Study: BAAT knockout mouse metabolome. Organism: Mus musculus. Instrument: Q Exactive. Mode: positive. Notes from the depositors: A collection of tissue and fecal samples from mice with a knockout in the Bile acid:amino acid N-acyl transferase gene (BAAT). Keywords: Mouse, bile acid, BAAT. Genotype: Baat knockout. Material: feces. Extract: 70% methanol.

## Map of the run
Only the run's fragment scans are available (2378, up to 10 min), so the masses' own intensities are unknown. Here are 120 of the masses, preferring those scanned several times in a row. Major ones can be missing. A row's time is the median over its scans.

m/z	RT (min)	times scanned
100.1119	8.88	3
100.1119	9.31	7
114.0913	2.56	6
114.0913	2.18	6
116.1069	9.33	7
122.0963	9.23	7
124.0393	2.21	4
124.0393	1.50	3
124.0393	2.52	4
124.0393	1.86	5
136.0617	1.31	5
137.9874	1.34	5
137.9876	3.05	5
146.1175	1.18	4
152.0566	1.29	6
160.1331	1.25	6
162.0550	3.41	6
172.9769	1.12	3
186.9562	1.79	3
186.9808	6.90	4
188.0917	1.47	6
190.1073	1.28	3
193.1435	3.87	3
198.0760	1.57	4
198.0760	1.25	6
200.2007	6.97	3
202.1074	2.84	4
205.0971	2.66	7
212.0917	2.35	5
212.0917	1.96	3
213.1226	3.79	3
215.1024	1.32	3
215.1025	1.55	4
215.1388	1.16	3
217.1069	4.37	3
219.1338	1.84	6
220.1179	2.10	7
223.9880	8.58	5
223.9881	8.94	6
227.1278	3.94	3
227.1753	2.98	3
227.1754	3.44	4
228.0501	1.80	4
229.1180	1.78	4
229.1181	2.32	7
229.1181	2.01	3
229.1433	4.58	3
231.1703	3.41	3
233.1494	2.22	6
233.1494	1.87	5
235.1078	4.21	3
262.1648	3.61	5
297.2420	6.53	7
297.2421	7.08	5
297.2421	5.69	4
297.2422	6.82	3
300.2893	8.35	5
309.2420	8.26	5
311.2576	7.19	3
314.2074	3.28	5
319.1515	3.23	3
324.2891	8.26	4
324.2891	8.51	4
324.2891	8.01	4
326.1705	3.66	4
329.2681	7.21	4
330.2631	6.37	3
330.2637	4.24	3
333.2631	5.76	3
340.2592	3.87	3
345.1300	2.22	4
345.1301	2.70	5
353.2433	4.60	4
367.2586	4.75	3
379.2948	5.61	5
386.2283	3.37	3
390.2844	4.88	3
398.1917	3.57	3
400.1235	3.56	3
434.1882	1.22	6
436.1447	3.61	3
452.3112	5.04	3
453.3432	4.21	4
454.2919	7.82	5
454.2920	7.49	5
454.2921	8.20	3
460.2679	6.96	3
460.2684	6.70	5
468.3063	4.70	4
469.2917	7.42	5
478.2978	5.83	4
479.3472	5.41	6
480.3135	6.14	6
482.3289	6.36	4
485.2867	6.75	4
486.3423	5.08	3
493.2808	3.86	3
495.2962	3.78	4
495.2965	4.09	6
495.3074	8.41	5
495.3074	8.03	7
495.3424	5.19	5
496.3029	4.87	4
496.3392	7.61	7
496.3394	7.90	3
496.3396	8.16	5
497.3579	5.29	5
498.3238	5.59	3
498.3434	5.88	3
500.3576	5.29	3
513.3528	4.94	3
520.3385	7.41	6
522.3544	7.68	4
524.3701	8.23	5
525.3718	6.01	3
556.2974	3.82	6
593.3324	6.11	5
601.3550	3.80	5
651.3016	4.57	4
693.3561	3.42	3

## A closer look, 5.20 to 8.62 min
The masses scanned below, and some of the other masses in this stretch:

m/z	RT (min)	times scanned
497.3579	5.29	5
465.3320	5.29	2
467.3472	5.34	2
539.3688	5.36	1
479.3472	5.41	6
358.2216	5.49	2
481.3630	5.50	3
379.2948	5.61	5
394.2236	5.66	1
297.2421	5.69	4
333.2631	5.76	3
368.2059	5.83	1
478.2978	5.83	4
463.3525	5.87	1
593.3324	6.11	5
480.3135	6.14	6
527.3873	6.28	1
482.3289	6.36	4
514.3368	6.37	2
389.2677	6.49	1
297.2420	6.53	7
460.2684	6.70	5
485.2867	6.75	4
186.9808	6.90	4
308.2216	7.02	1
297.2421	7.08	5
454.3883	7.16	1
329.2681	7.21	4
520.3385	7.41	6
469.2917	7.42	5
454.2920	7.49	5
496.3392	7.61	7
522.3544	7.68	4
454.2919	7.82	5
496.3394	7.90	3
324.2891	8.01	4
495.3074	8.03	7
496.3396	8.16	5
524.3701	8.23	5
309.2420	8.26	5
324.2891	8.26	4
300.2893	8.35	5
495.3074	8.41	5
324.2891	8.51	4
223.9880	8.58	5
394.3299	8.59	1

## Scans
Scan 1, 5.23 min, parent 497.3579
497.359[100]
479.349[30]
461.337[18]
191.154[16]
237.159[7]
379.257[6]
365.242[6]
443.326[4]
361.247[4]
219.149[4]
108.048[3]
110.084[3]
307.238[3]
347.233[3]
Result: Likely formula C27H48N2O6 ([M+H]+, ion C27H49N2O6+). (p = 0.74).
Peak formulas, by exact mass:
  m/z 497.359 C27H49N2O6+ precursor
  m/z 479.349 C27H47N2O5+ (loss of H2O)
  m/z 461.337 C27H45N2O4+ (loss of 2 H2O)
  m/z 443.326 C27H43N2O3+ (loss of 3 H2O)
  m/z 365.242 C20H33N2O4+
  m/z 307.238 C18H31N2O2+
  m/z 237.159 C13H21N2O2+
  m/z 219.149 C13H19N2O+
  m/z 191.154 C12H19N2+

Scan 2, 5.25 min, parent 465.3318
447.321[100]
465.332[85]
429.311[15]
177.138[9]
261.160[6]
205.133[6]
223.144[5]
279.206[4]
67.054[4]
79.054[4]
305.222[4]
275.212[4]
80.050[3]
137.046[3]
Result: Tentative composition C26H45N2O5+. Another ion of the same compound would help confirm this. (p = 0.75).
Peak formulas, by exact mass:
  m/z 465.332 C26H45N2O5+ precursor
  m/z 447.321 C26H43N2O4+ (loss of H2O)
  m/z 429.311 C26H41N2O3+ (loss of 2 H2O)
  m/z 279.206 C16H27N2O2+
  m/z 261.160 C15H21N2O2+
  m/z 223.144 C12H19N2O2+
  m/z 205.133 C12H17N2O+
  m/z 177.138 C11H17N2+
  m/z 67.054 C5H7+

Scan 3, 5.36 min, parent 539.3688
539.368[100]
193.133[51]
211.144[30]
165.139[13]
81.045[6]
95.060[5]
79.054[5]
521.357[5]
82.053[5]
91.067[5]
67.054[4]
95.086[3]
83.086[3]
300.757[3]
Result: Best formula C29H50N2O7 as [M+H]+; not identified further.
Peak formulas, by exact mass:
  m/z 539.368 C29H51N2O7+ precursor
  m/z 521.357 C29H49N2O6+ (loss of H2O)
  m/z 211.144 C11H19N2O2+
  m/z 193.133 C11H17N2O+
  m/z 165.139 C10H17N2+
  m/z 95.086 C7H11+
  m/z 95.060 C5H7N2+
  m/z 83.086 C6H11+
  m/z 81.045 C4H5N2+
  m/z 79.054 C6H7+
  m/z 67.054 C5H7+

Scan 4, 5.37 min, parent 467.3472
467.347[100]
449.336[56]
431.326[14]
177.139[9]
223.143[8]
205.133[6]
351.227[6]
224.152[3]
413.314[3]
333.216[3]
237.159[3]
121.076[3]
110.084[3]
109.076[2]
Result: Composition C26H47N2O5+; not identified further. (p = 0.99). Class: Fatty Acyls.
Peak formulas, by exact mass:
  m/z 467.347 C26H47N2O5+ precursor
  m/z 449.336 C26H45N2O4+ (loss of H2O)
  m/z 431.326 C26H43N2O3+ (loss of 2 H2O)
  m/z 351.227 C19H31N2O4+
  m/z 237.159 C13H21N2O2+
  m/z 223.143 C12H19N2O2+
  m/z 205.133 C12H17N2O+
  m/z 177.139 C11H17N2+
  m/z 121.076 C7H9N2+

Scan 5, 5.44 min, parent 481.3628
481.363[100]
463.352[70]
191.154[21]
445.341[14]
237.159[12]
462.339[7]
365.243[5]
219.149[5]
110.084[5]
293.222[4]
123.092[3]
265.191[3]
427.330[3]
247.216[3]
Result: Composition C27H49N2O5+; not identified further. (p = 0.98). Class: Fatty Acyls.
Peak formulas, by exact mass:
  m/z 481.363 C27H49N2O5+ precursor
  m/z 463.352 C27H47N2O4+ (loss of H2O)
  m/z 445.341 C27H45N2O3+ (loss of 2 H2O)
  m/z 365.243 C20H33N2O4+
  m/z 293.222 C17H29N2O2+
  m/z 265.191 C15H25N2O2+
  m/z 237.159 C13H21N2O2+
  m/z 219.149 C13H19N2O+
  m/z 191.154 C12H19N2+
  m/z 123.092 C7H11N2+

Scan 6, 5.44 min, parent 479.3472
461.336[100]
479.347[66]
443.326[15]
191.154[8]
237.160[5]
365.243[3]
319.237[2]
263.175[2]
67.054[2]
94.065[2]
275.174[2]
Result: Composition C27H47N2O5+; not identified further. (p = 0.99).
Peak formulas, by exact mass:
  m/z 479.347 C27H47N2O5+ precursor
  m/z 461.336 C27H45N2O4+ (loss of H2O)
  m/z 443.326 C27H43N2O3+ (loss of 2 H2O)
  m/z 237.160 C13H21N2O2+
  m/z 191.154 C12H19N2+

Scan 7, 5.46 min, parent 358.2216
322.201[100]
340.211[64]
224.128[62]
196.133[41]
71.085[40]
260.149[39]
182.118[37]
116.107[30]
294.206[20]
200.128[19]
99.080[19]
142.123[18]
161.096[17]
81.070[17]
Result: Likely formula C18H31NO6 ([M+H]+, ion C18H32NO6+). (p = 0.70).
Peak formulas, by exact mass:
  m/z 340.211 C18H30NO5+ (loss of H2O)
  m/z 322.201 C18H28NO4+ (loss of 2 H2O)
  m/z 294.206 C17H28NO3+ (loss of CH2O2 + H2O)
  m/z 260.149 C12H22NO5+ (loss of C6H10O)
  m/z 224.128 C12H18NO3+
  m/z 200.128 C10H18NO3+
  m/z 196.133 C11H18NO2+
  m/z 182.118 C10H16NO2+
  m/z 161.096 C11H13O+
  m/z 142.123 C8H16NO+
  m/z 116.107 C6H14NO+
  m/z 99.080 C6H11O+
  m/z 81.070 C6H9+
  m/z 71.085 C5H11+

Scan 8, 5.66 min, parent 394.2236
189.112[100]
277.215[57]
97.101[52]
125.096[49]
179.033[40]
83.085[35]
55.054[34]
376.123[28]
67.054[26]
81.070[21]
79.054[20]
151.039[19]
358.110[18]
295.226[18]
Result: Fragments with one fitting formula: 125.096 C8H13O+, 97.101 C7H13+, 83.085 C6H11+, 81.070 C6H9+, 79.054 C6H7+, 67.054 C5H7+, 55.054 C4H7+.

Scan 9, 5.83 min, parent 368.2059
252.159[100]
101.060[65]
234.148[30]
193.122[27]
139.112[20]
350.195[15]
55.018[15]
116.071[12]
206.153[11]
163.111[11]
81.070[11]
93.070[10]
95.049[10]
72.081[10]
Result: Composition C19H30NO6+; not identified further. (p = 0.98).
Peak formulas, by exact mass:
  m/z 350.195 C19H28NO5+ (loss of H2O)
  m/z 252.159 C14H22NO3+
  m/z 234.148 C14H20NO2+
  m/z 206.153 C13H20NO+
  m/z 193.122 C12H17O2+
  m/z 163.111 C11H15O+
  m/z 139.112 C9H15O+
  m/z 116.071 C5H10NO2+
  m/z 101.060 C5H9O2+
  m/z 95.049 C6H7O+
  m/z 93.070 C7H9+
  m/z 81.070 C6H9+
  m/z 72.081 C4H10N+
  m/z 55.018 C3H3O+

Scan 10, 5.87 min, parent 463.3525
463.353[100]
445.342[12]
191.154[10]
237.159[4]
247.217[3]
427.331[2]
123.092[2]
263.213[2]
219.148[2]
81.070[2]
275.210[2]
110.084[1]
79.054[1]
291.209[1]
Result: Composition C27H47N2O4+; not identified further. (p = 0.92).
Peak formulas, by exact mass:
  m/z 463.353 C27H47N2O4+ precursor
  m/z 445.342 C27H45N2O3+ (loss of H2O)
  m/z 427.331 C27H43N2O2+ (loss of 2 H2O)
  m/z 247.217 C16H27N2+
  m/z 237.159 C13H21N2O2+
  m/z 219.148 C13H19N2O+
  m/z 191.154 C12H19N2+
  m/z 123.092 C7H11N2+
  m/z 81.070 C6H9+
  m/z 79.054 C6H7+

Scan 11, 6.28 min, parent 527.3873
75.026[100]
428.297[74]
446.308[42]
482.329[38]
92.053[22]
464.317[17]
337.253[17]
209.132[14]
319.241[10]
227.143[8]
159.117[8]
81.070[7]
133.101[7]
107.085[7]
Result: Tentative composition C29H55N2O4S+. (p = 0.76). Class: Steroids and steroid derivatives.
Peak formulas, by exact mass:
  m/z 482.329 C27H48NO4S+ (loss of C2H7N)
  m/z 446.308 C27H44NO2S+
  m/z 428.297 C27H42NOS+
  m/z 337.253 C16H37N2O3S+
  m/z 319.241 C16H35N2O2S+
  m/z 227.143 C16H19O+
  m/z 159.117 C12H15+
  m/z 133.101 C10H13+
  m/z 107.085 C8H11+
  m/z 92.053 C3H10NS+
  m/z 81.070 C6H9+
  m/z 75.026 C3H7S+

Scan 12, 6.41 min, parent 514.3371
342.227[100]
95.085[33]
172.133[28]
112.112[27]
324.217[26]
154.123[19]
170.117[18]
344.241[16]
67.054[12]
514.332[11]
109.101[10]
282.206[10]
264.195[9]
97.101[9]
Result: Ion C27H48NO8+; neutral C27H47NO8, RDBE 5; structure open.
Peak formulas, by exact mass:
  m/z 514.332 C27H48NO8+ precursor
  m/z 342.227 C18H32NO5+
  m/z 324.217 C18H30NO4+
  m/z 282.206 C16H28NO3+
  m/z 264.195 C16H26NO2+
  m/z 172.133 C9H18NO2+
  m/z 170.117 C9H16NO2+
  m/z 154.123 C9H16NO+
  m/z 112.112 C7H14N+
  m/z 109.101 C8H13+
  m/z 97.101 C7H13+
  m/z 95.085 C7H11+
  m/z 67.054 C5H7+

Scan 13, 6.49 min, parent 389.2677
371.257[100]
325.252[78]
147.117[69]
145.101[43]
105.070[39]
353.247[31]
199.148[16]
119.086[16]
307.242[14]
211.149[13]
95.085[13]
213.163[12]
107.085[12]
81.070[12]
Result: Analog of Carda-5,20(22)-dienolide, 3,14-dihydroxy-, (3beta,9xi)- (CC12CCC(O)CC1=CCC1C2CCC2(C)C(C3=CC(=O)OC3)CCC12O); mass difference +16.0313, +CH4. Ion C24H37O4+, neutral C24H36O4. Treat the relationship as a lead only.
Peak formulas, by exact mass:
  m/z 371.257 C24H35O3+ (loss of H2O)
  m/z 353.247 C24H33O2+ (loss of 2 H2O)
  m/z 325.252 C23H33O+ (loss of CH2O2 + H2O)
  m/z 307.242 C23H31+
  m/z 147.117 C11H15+
  m/z 145.101 C11H13+
  m/z 119.086 C9H11+
  m/z 107.085 C8H11+
  m/z 105.070 C8H9+
  m/z 95.085 C7H11+
  m/z 81.070 C6H9+

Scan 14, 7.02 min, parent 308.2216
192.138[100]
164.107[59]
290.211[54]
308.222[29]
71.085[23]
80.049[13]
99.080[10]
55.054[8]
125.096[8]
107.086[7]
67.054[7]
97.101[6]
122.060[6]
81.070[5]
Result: Likely formula C18H29NO3 ([M+H]+, ion C18H30NO3+). (p = 0.93).
Peak formulas, by exact mass:
  m/z 308.222 C18H30NO3+ precursor
  m/z 290.211 C18H28NO2+ (loss of H2O)
  m/z 192.138 C12H18NO+
  m/z 164.107 C10H14NO+
  m/z 125.096 C8H13O+
  m/z 122.060 C7H8NO+
  m/z 107.086 C8H11+
  m/z 99.080 C6H11O+
  m/z 97.101 C7H13+
  m/z 81.070 C6H9+
  m/z 80.049 C5H6N+
  m/z 71.085 C5H11+
  m/z 67.054 C5H7+
  m/z 55.054 C4H7+

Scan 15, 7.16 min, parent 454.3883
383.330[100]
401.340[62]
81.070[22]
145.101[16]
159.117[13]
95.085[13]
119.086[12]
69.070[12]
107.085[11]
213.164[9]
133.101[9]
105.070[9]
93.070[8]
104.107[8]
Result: Composition C27H52NO4+; not identified further. (p = 1.00). Class: Steroids and steroid derivatives.
Peak formulas, by exact mass:
  m/z 401.340 C27H45O2+ (loss of 2 H2O + NH3)
  m/z 383.330 C27H43O+
  m/z 213.164 C16H21+
  m/z 159.117 C12H15+
  m/z 145.101 C11H13+
  m/z 133.101 C10H13+
  m/z 119.086 C9H11+
  m/z 107.085 C8H11+
  m/z 105.070 C8H9+
  m/z 95.085 C7H11+
  m/z 93.070 C7H9+
  m/z 81.070 C6H9+
  m/z 69.070 C5H9+

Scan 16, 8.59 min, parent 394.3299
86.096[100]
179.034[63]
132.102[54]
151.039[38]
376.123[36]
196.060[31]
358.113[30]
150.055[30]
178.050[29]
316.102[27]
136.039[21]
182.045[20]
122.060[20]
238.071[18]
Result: Tentatively the lipid FA 18:2 amide of leucine (C24H43NO3, [M+H]+). A better scan would help confirm this. (p = 0.55).
Peak formulas, by exact mass:
  m/z 151.039 C8H7O3+
  m/z 150.055 C8H8NO2+
  m/z 136.039 C7H6NO2+
  m/z 132.102 C6H14NO2+
  m/z 122.060 C7H8NO+
  m/z 86.096 C5H12N+

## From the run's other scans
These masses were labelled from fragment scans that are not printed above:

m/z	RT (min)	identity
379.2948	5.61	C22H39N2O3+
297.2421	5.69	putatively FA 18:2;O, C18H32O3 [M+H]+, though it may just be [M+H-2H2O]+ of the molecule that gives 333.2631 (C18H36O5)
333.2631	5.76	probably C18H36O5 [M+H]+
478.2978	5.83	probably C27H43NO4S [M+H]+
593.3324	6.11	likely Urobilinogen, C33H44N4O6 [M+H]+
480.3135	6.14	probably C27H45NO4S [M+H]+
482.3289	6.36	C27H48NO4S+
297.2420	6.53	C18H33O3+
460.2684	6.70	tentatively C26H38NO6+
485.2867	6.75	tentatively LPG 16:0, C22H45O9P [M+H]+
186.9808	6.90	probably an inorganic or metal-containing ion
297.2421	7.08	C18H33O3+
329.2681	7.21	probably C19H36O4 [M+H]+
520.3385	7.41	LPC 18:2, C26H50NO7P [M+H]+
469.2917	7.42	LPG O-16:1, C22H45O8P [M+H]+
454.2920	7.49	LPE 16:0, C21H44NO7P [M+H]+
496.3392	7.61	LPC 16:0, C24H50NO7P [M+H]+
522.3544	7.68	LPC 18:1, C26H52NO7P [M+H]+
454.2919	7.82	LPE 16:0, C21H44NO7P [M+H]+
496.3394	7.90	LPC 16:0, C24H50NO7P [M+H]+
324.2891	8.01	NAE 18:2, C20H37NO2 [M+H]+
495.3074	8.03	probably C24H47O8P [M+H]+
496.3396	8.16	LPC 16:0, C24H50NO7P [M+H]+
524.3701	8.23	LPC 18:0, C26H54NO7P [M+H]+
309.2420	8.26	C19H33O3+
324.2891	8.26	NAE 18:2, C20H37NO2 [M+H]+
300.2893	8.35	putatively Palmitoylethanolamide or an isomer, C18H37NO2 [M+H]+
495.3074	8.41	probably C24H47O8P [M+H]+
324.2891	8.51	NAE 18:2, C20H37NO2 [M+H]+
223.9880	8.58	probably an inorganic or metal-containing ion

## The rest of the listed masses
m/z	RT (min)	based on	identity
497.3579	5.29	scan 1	probably C27H48N2O6 [M+H]+
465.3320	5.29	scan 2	tentatively C26H45N2O5+
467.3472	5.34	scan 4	C26H47N2O5+
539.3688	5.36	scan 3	probably C29H50N2O7 [M+H]+
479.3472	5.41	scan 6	C27H47N2O5+
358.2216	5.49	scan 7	probably C18H31NO6 [M+H]+
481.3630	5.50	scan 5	C27H49N2O5+
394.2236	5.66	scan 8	unlabelled
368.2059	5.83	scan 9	C19H30NO6+
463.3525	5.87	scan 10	C27H47N2O4+
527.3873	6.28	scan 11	tentatively C29H55N2O4S+
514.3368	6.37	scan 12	C27H48NO8+
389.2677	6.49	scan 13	C24H37O4+
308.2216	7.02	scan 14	probably C18H29NO3 [M+H]+
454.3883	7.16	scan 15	C27H52NO4+
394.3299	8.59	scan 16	tentatively FA 18:2 amide of leucine, C24H43NO3 [M+H]+